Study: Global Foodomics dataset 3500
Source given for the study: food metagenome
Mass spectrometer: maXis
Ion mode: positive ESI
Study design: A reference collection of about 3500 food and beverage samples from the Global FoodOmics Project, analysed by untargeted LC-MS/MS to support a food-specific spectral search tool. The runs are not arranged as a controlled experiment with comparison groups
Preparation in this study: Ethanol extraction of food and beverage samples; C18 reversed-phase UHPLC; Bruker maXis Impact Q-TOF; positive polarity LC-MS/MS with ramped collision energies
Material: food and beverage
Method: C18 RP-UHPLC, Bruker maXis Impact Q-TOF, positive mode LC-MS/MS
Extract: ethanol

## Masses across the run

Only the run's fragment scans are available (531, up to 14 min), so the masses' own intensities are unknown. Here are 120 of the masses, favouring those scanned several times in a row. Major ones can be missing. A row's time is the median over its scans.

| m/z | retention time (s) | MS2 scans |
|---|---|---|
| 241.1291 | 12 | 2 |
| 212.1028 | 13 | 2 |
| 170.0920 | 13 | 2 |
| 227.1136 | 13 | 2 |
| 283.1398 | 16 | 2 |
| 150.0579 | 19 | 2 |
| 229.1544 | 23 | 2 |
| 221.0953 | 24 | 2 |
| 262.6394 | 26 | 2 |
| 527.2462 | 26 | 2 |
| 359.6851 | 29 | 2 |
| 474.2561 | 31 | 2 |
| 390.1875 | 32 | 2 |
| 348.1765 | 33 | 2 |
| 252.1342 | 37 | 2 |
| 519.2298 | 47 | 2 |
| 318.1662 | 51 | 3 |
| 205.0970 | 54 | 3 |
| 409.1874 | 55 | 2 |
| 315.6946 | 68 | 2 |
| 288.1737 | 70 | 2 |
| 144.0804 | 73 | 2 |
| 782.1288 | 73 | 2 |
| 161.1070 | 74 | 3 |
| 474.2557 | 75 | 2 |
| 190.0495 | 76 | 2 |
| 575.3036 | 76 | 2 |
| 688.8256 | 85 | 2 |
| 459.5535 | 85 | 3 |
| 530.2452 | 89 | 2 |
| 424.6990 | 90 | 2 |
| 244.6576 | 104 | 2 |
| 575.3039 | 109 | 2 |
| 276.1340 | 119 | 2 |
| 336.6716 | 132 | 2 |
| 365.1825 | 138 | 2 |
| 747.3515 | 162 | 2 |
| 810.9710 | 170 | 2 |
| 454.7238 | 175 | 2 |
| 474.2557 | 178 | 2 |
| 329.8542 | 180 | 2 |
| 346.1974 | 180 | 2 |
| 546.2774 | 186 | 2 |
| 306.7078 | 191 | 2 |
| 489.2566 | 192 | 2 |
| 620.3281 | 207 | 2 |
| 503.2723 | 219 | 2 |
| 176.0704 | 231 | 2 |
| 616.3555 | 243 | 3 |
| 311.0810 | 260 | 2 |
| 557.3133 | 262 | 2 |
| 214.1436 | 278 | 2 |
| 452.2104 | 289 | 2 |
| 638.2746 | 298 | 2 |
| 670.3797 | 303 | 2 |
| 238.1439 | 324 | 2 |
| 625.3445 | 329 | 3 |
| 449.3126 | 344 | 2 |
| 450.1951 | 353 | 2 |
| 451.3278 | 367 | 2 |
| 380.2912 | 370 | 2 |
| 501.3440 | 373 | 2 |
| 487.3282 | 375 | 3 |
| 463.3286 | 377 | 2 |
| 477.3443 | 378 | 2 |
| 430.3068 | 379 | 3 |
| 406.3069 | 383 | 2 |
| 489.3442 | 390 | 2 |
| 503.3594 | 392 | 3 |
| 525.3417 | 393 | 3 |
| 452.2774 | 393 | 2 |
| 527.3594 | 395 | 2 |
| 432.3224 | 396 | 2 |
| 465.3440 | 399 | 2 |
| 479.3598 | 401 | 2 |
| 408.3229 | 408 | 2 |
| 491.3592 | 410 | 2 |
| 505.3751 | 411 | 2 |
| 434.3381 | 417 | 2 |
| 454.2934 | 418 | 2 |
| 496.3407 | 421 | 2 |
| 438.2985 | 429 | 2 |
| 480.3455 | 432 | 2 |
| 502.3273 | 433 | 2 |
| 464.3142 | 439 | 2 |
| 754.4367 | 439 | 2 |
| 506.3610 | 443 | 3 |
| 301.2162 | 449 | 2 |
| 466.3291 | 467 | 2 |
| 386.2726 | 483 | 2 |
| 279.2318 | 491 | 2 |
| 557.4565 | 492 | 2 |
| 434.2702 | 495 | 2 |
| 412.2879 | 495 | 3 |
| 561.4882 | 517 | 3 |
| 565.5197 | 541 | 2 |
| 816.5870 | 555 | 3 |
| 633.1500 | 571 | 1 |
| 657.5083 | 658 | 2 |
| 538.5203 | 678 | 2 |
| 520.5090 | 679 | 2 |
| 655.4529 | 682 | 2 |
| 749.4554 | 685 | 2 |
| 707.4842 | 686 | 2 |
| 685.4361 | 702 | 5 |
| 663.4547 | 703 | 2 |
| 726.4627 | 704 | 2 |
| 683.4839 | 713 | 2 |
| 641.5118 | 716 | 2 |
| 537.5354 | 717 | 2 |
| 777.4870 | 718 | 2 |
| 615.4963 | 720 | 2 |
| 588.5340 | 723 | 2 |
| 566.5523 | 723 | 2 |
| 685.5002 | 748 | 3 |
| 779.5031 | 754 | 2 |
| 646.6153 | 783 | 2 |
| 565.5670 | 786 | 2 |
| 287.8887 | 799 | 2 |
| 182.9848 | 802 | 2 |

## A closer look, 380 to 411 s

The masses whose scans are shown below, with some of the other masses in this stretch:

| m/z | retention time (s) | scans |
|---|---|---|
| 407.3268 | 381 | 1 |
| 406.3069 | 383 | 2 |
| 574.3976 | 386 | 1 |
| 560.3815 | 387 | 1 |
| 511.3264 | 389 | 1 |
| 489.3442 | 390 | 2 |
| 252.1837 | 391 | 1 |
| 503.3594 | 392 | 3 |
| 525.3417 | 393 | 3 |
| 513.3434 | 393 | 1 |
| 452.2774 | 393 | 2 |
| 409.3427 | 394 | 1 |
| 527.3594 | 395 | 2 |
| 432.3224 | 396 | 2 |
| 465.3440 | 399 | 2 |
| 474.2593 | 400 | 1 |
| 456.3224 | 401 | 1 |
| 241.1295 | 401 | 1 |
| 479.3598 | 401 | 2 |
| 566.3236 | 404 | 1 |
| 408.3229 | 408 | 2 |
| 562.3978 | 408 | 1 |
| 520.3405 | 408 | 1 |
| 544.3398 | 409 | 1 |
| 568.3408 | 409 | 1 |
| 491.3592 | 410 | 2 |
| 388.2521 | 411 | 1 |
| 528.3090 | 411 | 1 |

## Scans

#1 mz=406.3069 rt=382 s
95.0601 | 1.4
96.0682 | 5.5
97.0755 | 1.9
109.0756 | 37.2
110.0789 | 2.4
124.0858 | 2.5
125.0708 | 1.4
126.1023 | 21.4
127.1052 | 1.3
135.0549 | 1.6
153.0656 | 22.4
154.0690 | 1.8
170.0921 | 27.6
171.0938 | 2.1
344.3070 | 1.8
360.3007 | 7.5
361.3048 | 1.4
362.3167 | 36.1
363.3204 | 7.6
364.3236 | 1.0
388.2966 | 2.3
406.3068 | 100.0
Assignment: Likely formula C23H39N3O3 ([M+H]+, ion C23H40N3O3+). Confidence 0.97. Class: Carboxylic acids and derivatives.
Peaks:
- 97.0755: C5H9N2+
- 109.0756: C6H9N2+
- 124.0858: C6H10N3+
- 126.1023: C6H12N3+
- 135.0549: C7H7N2O+
- 153.0656: C7H9N2O2+
- 170.0921: C7H12N3O2+
- 344.3070: C22H38N3+
- 360.3007: C22H38N3O+
- 362.3167: C22H40N3O+
- 388.2966: C23H38N3O2+
- 406.3068: C23H40N3O3+ (precursor)

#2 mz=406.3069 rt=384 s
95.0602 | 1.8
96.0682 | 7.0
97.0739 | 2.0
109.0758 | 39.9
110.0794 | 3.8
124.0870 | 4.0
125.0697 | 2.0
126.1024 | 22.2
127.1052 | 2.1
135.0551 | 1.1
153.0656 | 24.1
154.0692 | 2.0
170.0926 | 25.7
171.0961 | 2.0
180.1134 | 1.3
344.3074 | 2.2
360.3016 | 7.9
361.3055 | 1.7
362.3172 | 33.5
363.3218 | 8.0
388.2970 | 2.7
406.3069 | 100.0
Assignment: Likely formula C23H39N3O3 ([M+H]+, ion C23H40N3O3+). Confidence 0.97. Class: Carboxylic acids and derivatives.
Peaks:
- 95.0602: C5H7N2+
- 109.0758: C6H9N2+
- 124.0870: C6H10N3+
- 126.1024: C6H12N3+
- 153.0656: C7H9N2O2+
- 170.0926: C7H12N3O2+
- 344.3074: C22H38N3+
- 360.3016: C22H38N3O+
- 362.3172: C22H40N3O+
- 388.2970: C23H38N3O2+
- 406.3069: C23H40N3O3+ (precursor)

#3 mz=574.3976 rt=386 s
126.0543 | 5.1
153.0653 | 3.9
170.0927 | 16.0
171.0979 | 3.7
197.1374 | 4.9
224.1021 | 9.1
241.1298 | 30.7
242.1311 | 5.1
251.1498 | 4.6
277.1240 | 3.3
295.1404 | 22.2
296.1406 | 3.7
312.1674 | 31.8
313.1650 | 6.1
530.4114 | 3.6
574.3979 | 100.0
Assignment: Likely formula C31H51N5O5 ([M+H]+, ion C31H52N5O5+). Confidence 0.91. Class: Carboxylic acids and derivatives.
Peaks:
- 126.0543: C6H8NO2+
- 153.0653: C7H9N2O2+
- 170.0927: C7H12N3O2+
- 224.1021: C10H14N3O3+
- 241.1298: C10H17N4O3+
- 251.1498: C12H19N4O2+
- 295.1404: C13H19N4O4+
- 313.1650: C17H21N4O2+
- 574.3979: C31H52N5O5+ (precursor)
Candidates for C31H51N5O5 [M+H]+, with the chance of each:
- CCCCCC=CCC=CCCCCCCCC(=O)NCCC(=O)NCCC(=O)NC(Cc1cncn1C)C(=O)O (in silico): 0.21
- none of these: 0.79

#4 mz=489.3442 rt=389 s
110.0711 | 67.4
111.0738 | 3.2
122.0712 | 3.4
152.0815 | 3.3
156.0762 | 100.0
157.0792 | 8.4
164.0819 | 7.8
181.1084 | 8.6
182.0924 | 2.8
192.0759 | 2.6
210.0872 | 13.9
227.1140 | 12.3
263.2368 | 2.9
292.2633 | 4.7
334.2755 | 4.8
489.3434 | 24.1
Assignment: Level 3: related to *NC(Cc1ncc[nH]1)C(=O)O with * = one 18:2 acyl chain, with +C3H5NO (+71.0371 Da). So [M+H]+ of C27H44N4O4. The link is tentative.
Peaks:
- 110.0711: C5H8N3+
- 156.0762: C6H10N3O2+
- 164.0819: C8H10N3O+
- 181.1084: C8H13N4O+
- 227.1140: C9H15N4O3+
- 489.3434: C27H45N4O4+ (precursor)

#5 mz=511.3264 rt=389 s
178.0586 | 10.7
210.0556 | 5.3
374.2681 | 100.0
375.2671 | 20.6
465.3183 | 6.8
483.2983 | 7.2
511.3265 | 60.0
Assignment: Comes out with scan 4, and the two masses fit one molecule, C27H44N4O4, as [M+H]+ there and [M+Na]+ here. So this ion is probably C27H44N4NaO4+.
Peaks:
- 178.0586: C6H9N3NaO2+
- 210.0556: C13H8NO2+
- 375.2671: C25H36NaO+
- 465.3183: C26H42N4NaO2+
- 511.3265: C27H44N4NaO4+ (precursor)

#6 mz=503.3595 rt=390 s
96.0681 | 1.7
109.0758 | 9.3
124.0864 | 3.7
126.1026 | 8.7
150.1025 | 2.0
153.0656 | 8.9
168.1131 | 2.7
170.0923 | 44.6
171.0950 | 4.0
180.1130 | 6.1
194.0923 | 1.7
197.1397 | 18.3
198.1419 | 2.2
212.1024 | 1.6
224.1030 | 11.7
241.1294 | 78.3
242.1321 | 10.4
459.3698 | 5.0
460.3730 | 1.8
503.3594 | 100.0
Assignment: Likely formula C28H46N4O4 ([M+H]+, ion C28H47N4O4+). Confidence 0.94.
Peaks:
- 109.0758: C6H9N2+
- 124.0864: C6H10N3+
- 126.1026: C6H12N3+
- 153.0656: C7H9N2O2+
- 170.0923: C7H12N3O2+
- 180.1130: C9H14N3O+
- 197.1397: C9H17N4O+
- 224.1030: C10H14N3O3+
- 241.1294: C10H17N4O3+
- 459.3698: C27H47N4O2+
- 503.3594: C28H47N4O4+ (precursor)
Candidates for C28H46N4O4 [M+H]+, with the chance of each:
- CCCCCC=CCC=CCCCCCCCC(=O)NCCC(=O)NC(Cc1cncn1C)C(=O)O (in silico): 0.22
- none of these: 0.78

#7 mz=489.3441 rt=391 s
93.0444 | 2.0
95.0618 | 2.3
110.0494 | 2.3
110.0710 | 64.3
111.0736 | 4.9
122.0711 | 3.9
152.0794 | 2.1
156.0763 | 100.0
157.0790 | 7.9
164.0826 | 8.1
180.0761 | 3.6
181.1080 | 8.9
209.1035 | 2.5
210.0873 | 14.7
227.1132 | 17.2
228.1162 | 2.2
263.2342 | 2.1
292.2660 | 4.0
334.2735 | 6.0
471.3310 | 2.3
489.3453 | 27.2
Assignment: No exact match. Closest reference: FA 18:2 amide of histidine ([M+H]+ 418.3064), shifted by +71.0371 (+C3H5NO). That gives C27H44N4O4 ([M+H]+). The formula is firmer than the structure.
Peaks:
- 93.0444: C5H5N2+
- 110.0710: C5H8N3+
- 156.0763: C6H10N3O2+
- 181.1080: C8H13N4O+
- 209.1035: C9H13N4O2+
- 227.1132: C9H15N4O3+
- 471.3310: C27H43N4O3+
- 489.3453: C27H45N4O4+ (precursor)

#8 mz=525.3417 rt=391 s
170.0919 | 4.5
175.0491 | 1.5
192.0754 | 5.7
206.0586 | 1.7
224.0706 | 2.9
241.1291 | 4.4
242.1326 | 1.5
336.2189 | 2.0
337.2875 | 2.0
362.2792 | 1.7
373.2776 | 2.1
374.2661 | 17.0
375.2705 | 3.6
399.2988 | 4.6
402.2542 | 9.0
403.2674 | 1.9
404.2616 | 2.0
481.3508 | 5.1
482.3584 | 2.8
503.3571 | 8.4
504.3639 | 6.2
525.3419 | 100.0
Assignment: Elutes with scan 6, and the two masses fit one molecule, C28H46N4O4, as [M+H]+ there and [M+Na]+ here. That would make the ion C28H46N4NaO4+.
Peaks:
- 170.0919: C7H12N3O2+
- 175.0491: C9H7N2O2+
- 224.0706: C14H10NO2+
- 241.1291: C10H17N4O3+
- 373.2776: C16H38N4NaO4+
- 374.2661: C21H37NNaO3+
- 402.2542: C26H32N3O+
- 481.3508: C27H46N4NaO2+
- 525.3419: C28H46N4NaO4+ (precursor)

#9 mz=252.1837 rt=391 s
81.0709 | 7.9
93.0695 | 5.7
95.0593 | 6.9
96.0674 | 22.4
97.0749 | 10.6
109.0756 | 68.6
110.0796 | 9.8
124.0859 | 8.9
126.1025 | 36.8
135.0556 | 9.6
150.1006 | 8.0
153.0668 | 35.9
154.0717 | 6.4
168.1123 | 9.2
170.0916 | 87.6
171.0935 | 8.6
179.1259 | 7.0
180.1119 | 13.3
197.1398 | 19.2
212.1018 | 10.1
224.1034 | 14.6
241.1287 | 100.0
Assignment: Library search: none. Formula: undetermined.

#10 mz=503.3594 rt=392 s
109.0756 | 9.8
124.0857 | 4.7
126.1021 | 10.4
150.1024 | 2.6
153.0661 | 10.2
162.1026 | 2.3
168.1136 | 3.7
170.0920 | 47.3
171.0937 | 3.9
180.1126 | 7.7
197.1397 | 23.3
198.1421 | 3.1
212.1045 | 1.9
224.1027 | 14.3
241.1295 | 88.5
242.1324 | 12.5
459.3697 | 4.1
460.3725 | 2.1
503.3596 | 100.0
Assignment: Likely formula C28H46N4O4 ([M+H]+, ion C28H47N4O4+). Confidence 0.94.
Peaks:
- 109.0756: C6H9N2+
- 126.1021: C6H12N3+
- 153.0661: C7H9N2O2+
- 168.1136: C8H14N3O+
- 170.0920: C7H12N3O2+
- 180.1126: C9H14N3O+
- 197.1397: C9H17N4O+
- 224.1027: C10H14N3O3+
- 241.1295: C10H17N4O3+
- 459.3697: C27H47N4O2+
- 503.3596: C28H47N4O4+ (precursor)
Candidates for C28H46N4O4 [M+H]+, with the chance of each:
- CCCCCC=CCC=CCCCCCCCC(=O)NCCC(=O)NC(Cc1cncn1C)C(=O)O (in silico): 0.22
- none of these: 0.78

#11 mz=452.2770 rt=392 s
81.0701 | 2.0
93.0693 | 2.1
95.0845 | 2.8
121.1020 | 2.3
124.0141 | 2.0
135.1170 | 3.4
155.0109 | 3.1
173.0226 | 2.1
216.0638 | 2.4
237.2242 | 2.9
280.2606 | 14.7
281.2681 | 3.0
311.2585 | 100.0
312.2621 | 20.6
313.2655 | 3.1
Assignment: [M+H]+ of LPE 16:1, C21H42NO7P (rule-based lipid annotation).
Peaks:
- 311.2585: C19H35O3+

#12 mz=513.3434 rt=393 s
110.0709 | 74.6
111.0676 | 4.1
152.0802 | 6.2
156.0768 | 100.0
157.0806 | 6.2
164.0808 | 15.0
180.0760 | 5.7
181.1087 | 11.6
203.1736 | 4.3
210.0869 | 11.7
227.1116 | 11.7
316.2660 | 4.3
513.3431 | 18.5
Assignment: Likely formula C29H44N4O4 ([M+H]+, ion C29H45N4O4+). Confidence 0.92.
Peaks:
- 110.0709: C5H8N3+
- 156.0768: C6H10N3O2+
- 164.0808: C8H10N3O+
- 180.0760: C8H10N3O2+
- 181.1087: C8H13N4O+
- 210.0869: C9H12N3O3+
- 513.3431: C29H45N4O4+ (precursor)

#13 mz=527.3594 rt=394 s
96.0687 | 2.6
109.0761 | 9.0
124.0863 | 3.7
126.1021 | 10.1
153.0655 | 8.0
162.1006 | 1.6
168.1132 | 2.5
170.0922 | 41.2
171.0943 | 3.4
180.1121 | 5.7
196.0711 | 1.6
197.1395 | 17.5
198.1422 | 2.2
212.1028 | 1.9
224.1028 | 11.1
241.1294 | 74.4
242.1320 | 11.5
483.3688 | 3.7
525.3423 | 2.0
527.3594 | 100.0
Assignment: Level 3: related to the [M+H]+ ion of a known compound, CC(NCCC(=O)NC(Cc1cncn1C)C(=O)O)C1CCC2C3CCC4CC(O)CCC4(C)C3CCC12C, with -CH4 (-16.0313 Da). That gives C30H46N4O4 ([M+H]+). The link is tentative.
Peaks:
- 109.0761: C6H9N2+
- 124.0863: C6H10N3+
- 126.1021: C6H12N3+
- 153.0655: C7H9N2O2+
- 168.1132: C8H14N3O+
- 170.0922: C7H12N3O2+
- 180.1121: C9H14N3O+
- 196.0711: C8H10N3O3+
- 197.1395: C9H17N4O+
- 212.1028: C9H14N3O3+
- 224.1028: C10H14N3O3+
- 241.1294: C10H17N4O3+
- 527.3594: C30H47N4O4+ (precursor)

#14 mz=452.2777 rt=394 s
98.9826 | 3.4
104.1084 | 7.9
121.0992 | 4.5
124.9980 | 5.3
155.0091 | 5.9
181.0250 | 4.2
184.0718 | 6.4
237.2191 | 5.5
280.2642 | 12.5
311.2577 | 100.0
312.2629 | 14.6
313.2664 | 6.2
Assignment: The ion is C21H43NO7P+. Confidence 1.00. Class: Glycerophospholipids.
Peaks:
- 181.0250: C5H10O5P+
- 280.2642: C18H34NO+
- 311.2577: C19H35O3+

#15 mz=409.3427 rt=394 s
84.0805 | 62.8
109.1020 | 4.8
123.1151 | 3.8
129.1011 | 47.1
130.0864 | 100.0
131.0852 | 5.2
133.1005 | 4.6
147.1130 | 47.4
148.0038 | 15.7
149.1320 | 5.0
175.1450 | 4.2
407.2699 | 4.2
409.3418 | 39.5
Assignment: Level 3: C24H44N2O3 | [M+H]+ | FA 18:2 amide of lysine or isomer. Double-bond position and branching are not determined. Compound class: N-acyl amide.
Peaks:
- 84.0805: C5H10N+
- 109.1020: C8H13+
- 129.1011: C6H13N2O+
- 130.0864: C6H12NO2+
- 131.0852: C10H11+
- 133.1005: C10H13+
- 147.1130: C6H15N2O2+
- 409.3418: C24H45N2O3+ (precursor)

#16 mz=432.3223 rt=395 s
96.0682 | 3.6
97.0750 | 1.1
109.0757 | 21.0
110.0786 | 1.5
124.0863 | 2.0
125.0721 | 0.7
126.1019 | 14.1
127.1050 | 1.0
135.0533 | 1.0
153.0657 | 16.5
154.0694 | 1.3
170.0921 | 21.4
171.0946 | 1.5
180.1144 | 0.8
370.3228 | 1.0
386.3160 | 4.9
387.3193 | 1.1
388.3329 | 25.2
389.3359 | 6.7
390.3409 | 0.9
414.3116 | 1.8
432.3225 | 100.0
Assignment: Likely formula C25H41N3O3 ([M+H]+, ion C25H42N3O3+). Confidence 0.98. Class: Carboxylic acids and derivatives.
Peaks:
- 97.0750: C5H9N2+
- 109.0757: C6H9N2+
- 124.0863: C6H10N3+
- 126.1019: C6H12N3+
- 153.0657: C7H9N2O2+
- 170.0921: C7H12N3O2+
- 386.3160: C24H40N3O+
- 388.3329: C24H42N3O+
- 414.3116: C25H40N3O2+
- 432.3225: C25H42N3O3+ (precursor)

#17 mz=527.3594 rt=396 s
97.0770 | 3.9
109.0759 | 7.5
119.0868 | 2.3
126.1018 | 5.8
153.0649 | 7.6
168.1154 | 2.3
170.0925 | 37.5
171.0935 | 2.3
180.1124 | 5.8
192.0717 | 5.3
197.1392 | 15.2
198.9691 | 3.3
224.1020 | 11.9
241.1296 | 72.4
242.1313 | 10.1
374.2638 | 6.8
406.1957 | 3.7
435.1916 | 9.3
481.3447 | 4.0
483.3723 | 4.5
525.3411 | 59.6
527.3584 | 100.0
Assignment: Likely formula C30H46N4O4 ([M+H]+, ion C30H47N4O4+). Confidence 0.90.
Peaks:
- 109.0759: C6H9N2+
- 126.1018: C6H12N3+
- 153.0649: C7H9N2O2+
- 170.0925: C7H12N3O2+
- 180.1124: C9H14N3O+
- 197.1392: C9H17N4O+
- 224.1020: C10H14N3O3+
- 241.1296: C10H17N4O3+
- 527.3584: C30H47N4O4+ (precursor)
Candidates for C30H46N4O4 [M+H]+, with the chance of each:
- CCCCCC=CCC=CCC=CCC=CCCCC(=O)NCCC(=O)NC(Cc1cncn1C)C(=O)O (in silico): 0.19
- none of these: 0.81

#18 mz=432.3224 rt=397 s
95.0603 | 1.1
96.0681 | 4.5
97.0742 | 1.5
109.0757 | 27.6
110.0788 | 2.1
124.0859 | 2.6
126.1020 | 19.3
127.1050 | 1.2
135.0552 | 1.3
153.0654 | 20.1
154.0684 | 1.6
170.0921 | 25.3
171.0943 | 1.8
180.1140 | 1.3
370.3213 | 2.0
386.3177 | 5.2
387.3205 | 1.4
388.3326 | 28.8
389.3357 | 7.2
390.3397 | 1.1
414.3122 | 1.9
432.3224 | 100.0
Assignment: Likely formula C25H41N3O3 ([M+H]+, ion C25H42N3O3+). Confidence 0.98. Class: Carboxylic acids and derivatives.
Peaks:
- 109.0757: C6H9N2+
- 124.0859: C6H10N3+
- 126.1020: C6H12N3+
- 135.0552: C7H7N2O+
- 153.0654: C7H9N2O2+
- 170.0921: C7H12N3O2+
- 370.3213: C24H40N3+
- 386.3177: C24H40N3O+
- 388.3326: C24H42N3O+
- 414.3122: C25H40N3O2+
- 432.3224: C25H42N3O3+ (precursor)

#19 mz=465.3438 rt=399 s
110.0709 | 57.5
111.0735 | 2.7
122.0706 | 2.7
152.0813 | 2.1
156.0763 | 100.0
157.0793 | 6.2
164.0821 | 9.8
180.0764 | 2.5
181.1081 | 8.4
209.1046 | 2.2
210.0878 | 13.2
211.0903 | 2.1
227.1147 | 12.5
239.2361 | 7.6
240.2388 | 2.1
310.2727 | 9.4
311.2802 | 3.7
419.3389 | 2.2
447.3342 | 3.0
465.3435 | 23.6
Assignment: Tentatively CCCCCCCCCCCCCCCC(=O)NCCC(=O)NC(Cc1cnc[nH]1)C(=O)O or a related isomer (C25H44N4O4, [M+H]+). Confidence 0.68.
Peaks:
- 110.0709: C5H8N3+
- 156.0763: C6H10N3O2+
- 164.0821: C8H10N3O+
- 181.1081: C8H13N4O+
- 210.0878: C9H12N3O3+
- 239.2361: C16H31O+
- 310.2727: C19H36NO2+
- 465.3435: C25H45N4O4+ (precursor)

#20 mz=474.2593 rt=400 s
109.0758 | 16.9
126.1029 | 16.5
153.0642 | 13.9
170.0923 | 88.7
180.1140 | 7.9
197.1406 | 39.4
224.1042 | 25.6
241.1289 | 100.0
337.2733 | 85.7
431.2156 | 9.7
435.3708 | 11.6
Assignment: The ion is C21H42NNaO7P+. A better scan would help confirm this.

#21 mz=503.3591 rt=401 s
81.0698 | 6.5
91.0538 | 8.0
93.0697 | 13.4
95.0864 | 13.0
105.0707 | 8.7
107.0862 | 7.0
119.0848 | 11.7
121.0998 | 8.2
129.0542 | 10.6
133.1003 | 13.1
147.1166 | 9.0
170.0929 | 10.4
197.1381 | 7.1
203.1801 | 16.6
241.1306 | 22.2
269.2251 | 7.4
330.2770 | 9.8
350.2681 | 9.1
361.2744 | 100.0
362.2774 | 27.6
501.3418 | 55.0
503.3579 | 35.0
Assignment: Likely formula C28H46N4O4 ([M+H]+, ion C28H47N4O4+). A better scan would help confirm this. Confidence 0.77.
Peaks:
- 81.0698: C6H9+
- 91.0538: C7H7+
- 93.0697: C7H9+
- 95.0864: C7H11+
- 107.0862: C8H11+
- 119.0848: C9H11+
- 129.0542: C6H9O3+
- 133.1003: C10H13+
- 147.1166: C11H15+
- 170.0929: C7H12N3O2+
- 203.1801: C15H23+
- 241.1306: C12H19NO4+•
- 269.2251: C20H29+
- 350.2681: C21H36NO3+
- 361.2744: C23H37O3+
- 503.3579: C28H47N4O4+ (precursor)
Candidates for C28H46N4O4 [M+H]+, with the chance of each:
- CCCCCC=CCC=CCCCCCCCC(=O)NCCC(=O)NC(Cc1cncn1C)C(=O)O (in silico): 0.16
- none of these: 0.84

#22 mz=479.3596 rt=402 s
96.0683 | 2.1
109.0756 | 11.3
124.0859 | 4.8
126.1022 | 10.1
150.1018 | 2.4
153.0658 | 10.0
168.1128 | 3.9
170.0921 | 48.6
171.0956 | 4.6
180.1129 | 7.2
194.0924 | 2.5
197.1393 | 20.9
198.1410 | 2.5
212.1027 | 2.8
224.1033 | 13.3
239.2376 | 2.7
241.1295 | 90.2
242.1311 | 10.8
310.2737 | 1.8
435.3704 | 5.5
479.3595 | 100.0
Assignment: [M+H]+ of C26H46N4O4; probably CCCCCCCCCCCCCCCC(=O)NCCC(=O)NC(Cc1cncn1C)C(=O)O or a near isomer. Confidence 0.77. Class: Carboxylic acids and derivatives.
Peaks:
- 109.0756: C6H9N2+
- 124.0859: C6H10N3+
- 126.1022: C6H12N3+
- 153.0658: C7H9N2O2+
- 168.1128: C8H14N3O+
- 170.0921: C7H12N3O2+
- 180.1129: C9H14N3O+
- 197.1393: C9H17N4O+
- 224.1033: C10H14N3O3+
- 241.1295: C10H17N4O3+
- 435.3704: C25H47N4O2+
- 479.3595: C26H47N4O4+ (precursor)

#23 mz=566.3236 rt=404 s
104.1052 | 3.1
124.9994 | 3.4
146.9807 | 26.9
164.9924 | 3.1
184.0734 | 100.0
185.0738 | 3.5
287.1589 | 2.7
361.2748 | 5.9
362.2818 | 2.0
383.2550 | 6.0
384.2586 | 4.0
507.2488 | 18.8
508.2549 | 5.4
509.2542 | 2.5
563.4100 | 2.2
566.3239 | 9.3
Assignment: The ion is C28H50NNaO7P+. Confidence 1.00.
Peaks:
- 146.9807: C2H5NaO4P+
- 361.2748: C23H37O3+
- 507.2488: C25H41NaO7P+
- 566.3239: C28H50NNaO7P+ (precursor)

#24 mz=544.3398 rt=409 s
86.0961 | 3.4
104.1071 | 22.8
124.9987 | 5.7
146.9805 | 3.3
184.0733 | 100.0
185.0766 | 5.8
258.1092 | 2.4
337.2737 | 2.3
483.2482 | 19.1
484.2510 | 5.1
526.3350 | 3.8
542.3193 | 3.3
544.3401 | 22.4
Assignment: Probably LPC 20:4, C28H50NO7P, as [M+H]+. Confidence 0.73.
Peaks:
- 104.1071: C5H14NO+
- 124.9987: C2H6O4P+
- 184.0733: C5H15NO4P+
- 544.3401: C28H51NO7P+ (precursor)

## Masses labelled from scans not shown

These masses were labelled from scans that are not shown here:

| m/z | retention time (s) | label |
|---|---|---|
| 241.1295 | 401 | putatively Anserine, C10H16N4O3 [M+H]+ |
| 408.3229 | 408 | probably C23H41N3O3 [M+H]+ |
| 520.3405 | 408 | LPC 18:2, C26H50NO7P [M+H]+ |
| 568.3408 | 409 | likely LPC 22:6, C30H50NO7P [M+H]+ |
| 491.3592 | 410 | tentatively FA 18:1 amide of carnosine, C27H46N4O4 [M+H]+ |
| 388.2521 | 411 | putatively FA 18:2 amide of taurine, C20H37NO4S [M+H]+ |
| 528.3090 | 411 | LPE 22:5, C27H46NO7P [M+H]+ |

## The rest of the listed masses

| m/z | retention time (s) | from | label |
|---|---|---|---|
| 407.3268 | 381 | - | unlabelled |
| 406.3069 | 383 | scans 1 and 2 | probably C23H39N3O3 [M+H]+ |
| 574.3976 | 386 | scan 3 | probably C31H51N5O5 [M+H]+ |
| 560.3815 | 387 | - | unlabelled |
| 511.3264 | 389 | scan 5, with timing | probably [M+Na]+ of the molecule that gives 489.3442 (C27H44N4O4) |
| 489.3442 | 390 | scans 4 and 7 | probably C27H44N4O4 [M+H]+ |
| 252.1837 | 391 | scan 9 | unlabelled |
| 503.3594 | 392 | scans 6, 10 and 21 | probably C28H46N4O4 [M+H]+ |
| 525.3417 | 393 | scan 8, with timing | probably [M+Na]+ of the molecule that gives 503.3594 (C28H46N4O4) |
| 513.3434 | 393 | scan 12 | probably C29H44N4O4 [M+H]+ |
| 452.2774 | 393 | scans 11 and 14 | LPE 16:1, C21H42NO7P [M+H]+ |
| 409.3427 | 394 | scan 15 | tentatively FA 18:2 amide of lysine or an isomer, C24H44N2O3 [M+H]+ |
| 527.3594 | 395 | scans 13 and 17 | probably C30H46N4O4 [M+H]+ |
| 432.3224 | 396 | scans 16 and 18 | probably C25H41N3O3 [M+H]+ |
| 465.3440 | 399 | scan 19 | tentatively CCCCCCCCCCCCCCCC(=O)NCCC(=O)NC(Cc1cnc[nH]1)C(=O)O or an isomer, C25H44N4O4 [M+H]+ |
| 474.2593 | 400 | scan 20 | probably C21H42NNaO7P+ |
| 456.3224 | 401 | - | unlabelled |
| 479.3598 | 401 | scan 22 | likely CCCCCCCCCCCCCCCC(=O)NCCC(=O)NC(Cc1cncn1C)C(=O)O or an isomer, C26H46N4O4 [M+H]+ |
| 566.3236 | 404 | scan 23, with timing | probably [M+Na]+ of the molecule that gives 544.3398 (likely LPC 20:4) |
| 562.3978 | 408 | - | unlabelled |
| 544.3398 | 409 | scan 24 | likely LPC 20:4, C28H50NO7P [M+H]+ |

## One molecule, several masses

- At 390 s, 2 masses probably come from one molecule, C27H44N4O4: 489.3442 [M+H]+ and 511.3264 [M+Na]+.
- At 392 s, 2 masses probably come from one molecule, C28H46N4O4: 503.3594 [M+H]+ and 525.3417 [M+Na]+.
- At 409 s, 2 masses probably come from one molecule, likely LPC 20:4 (C28H50NO7P): 544.3398 [M+H]+ and 566.3236 [M+Na]+.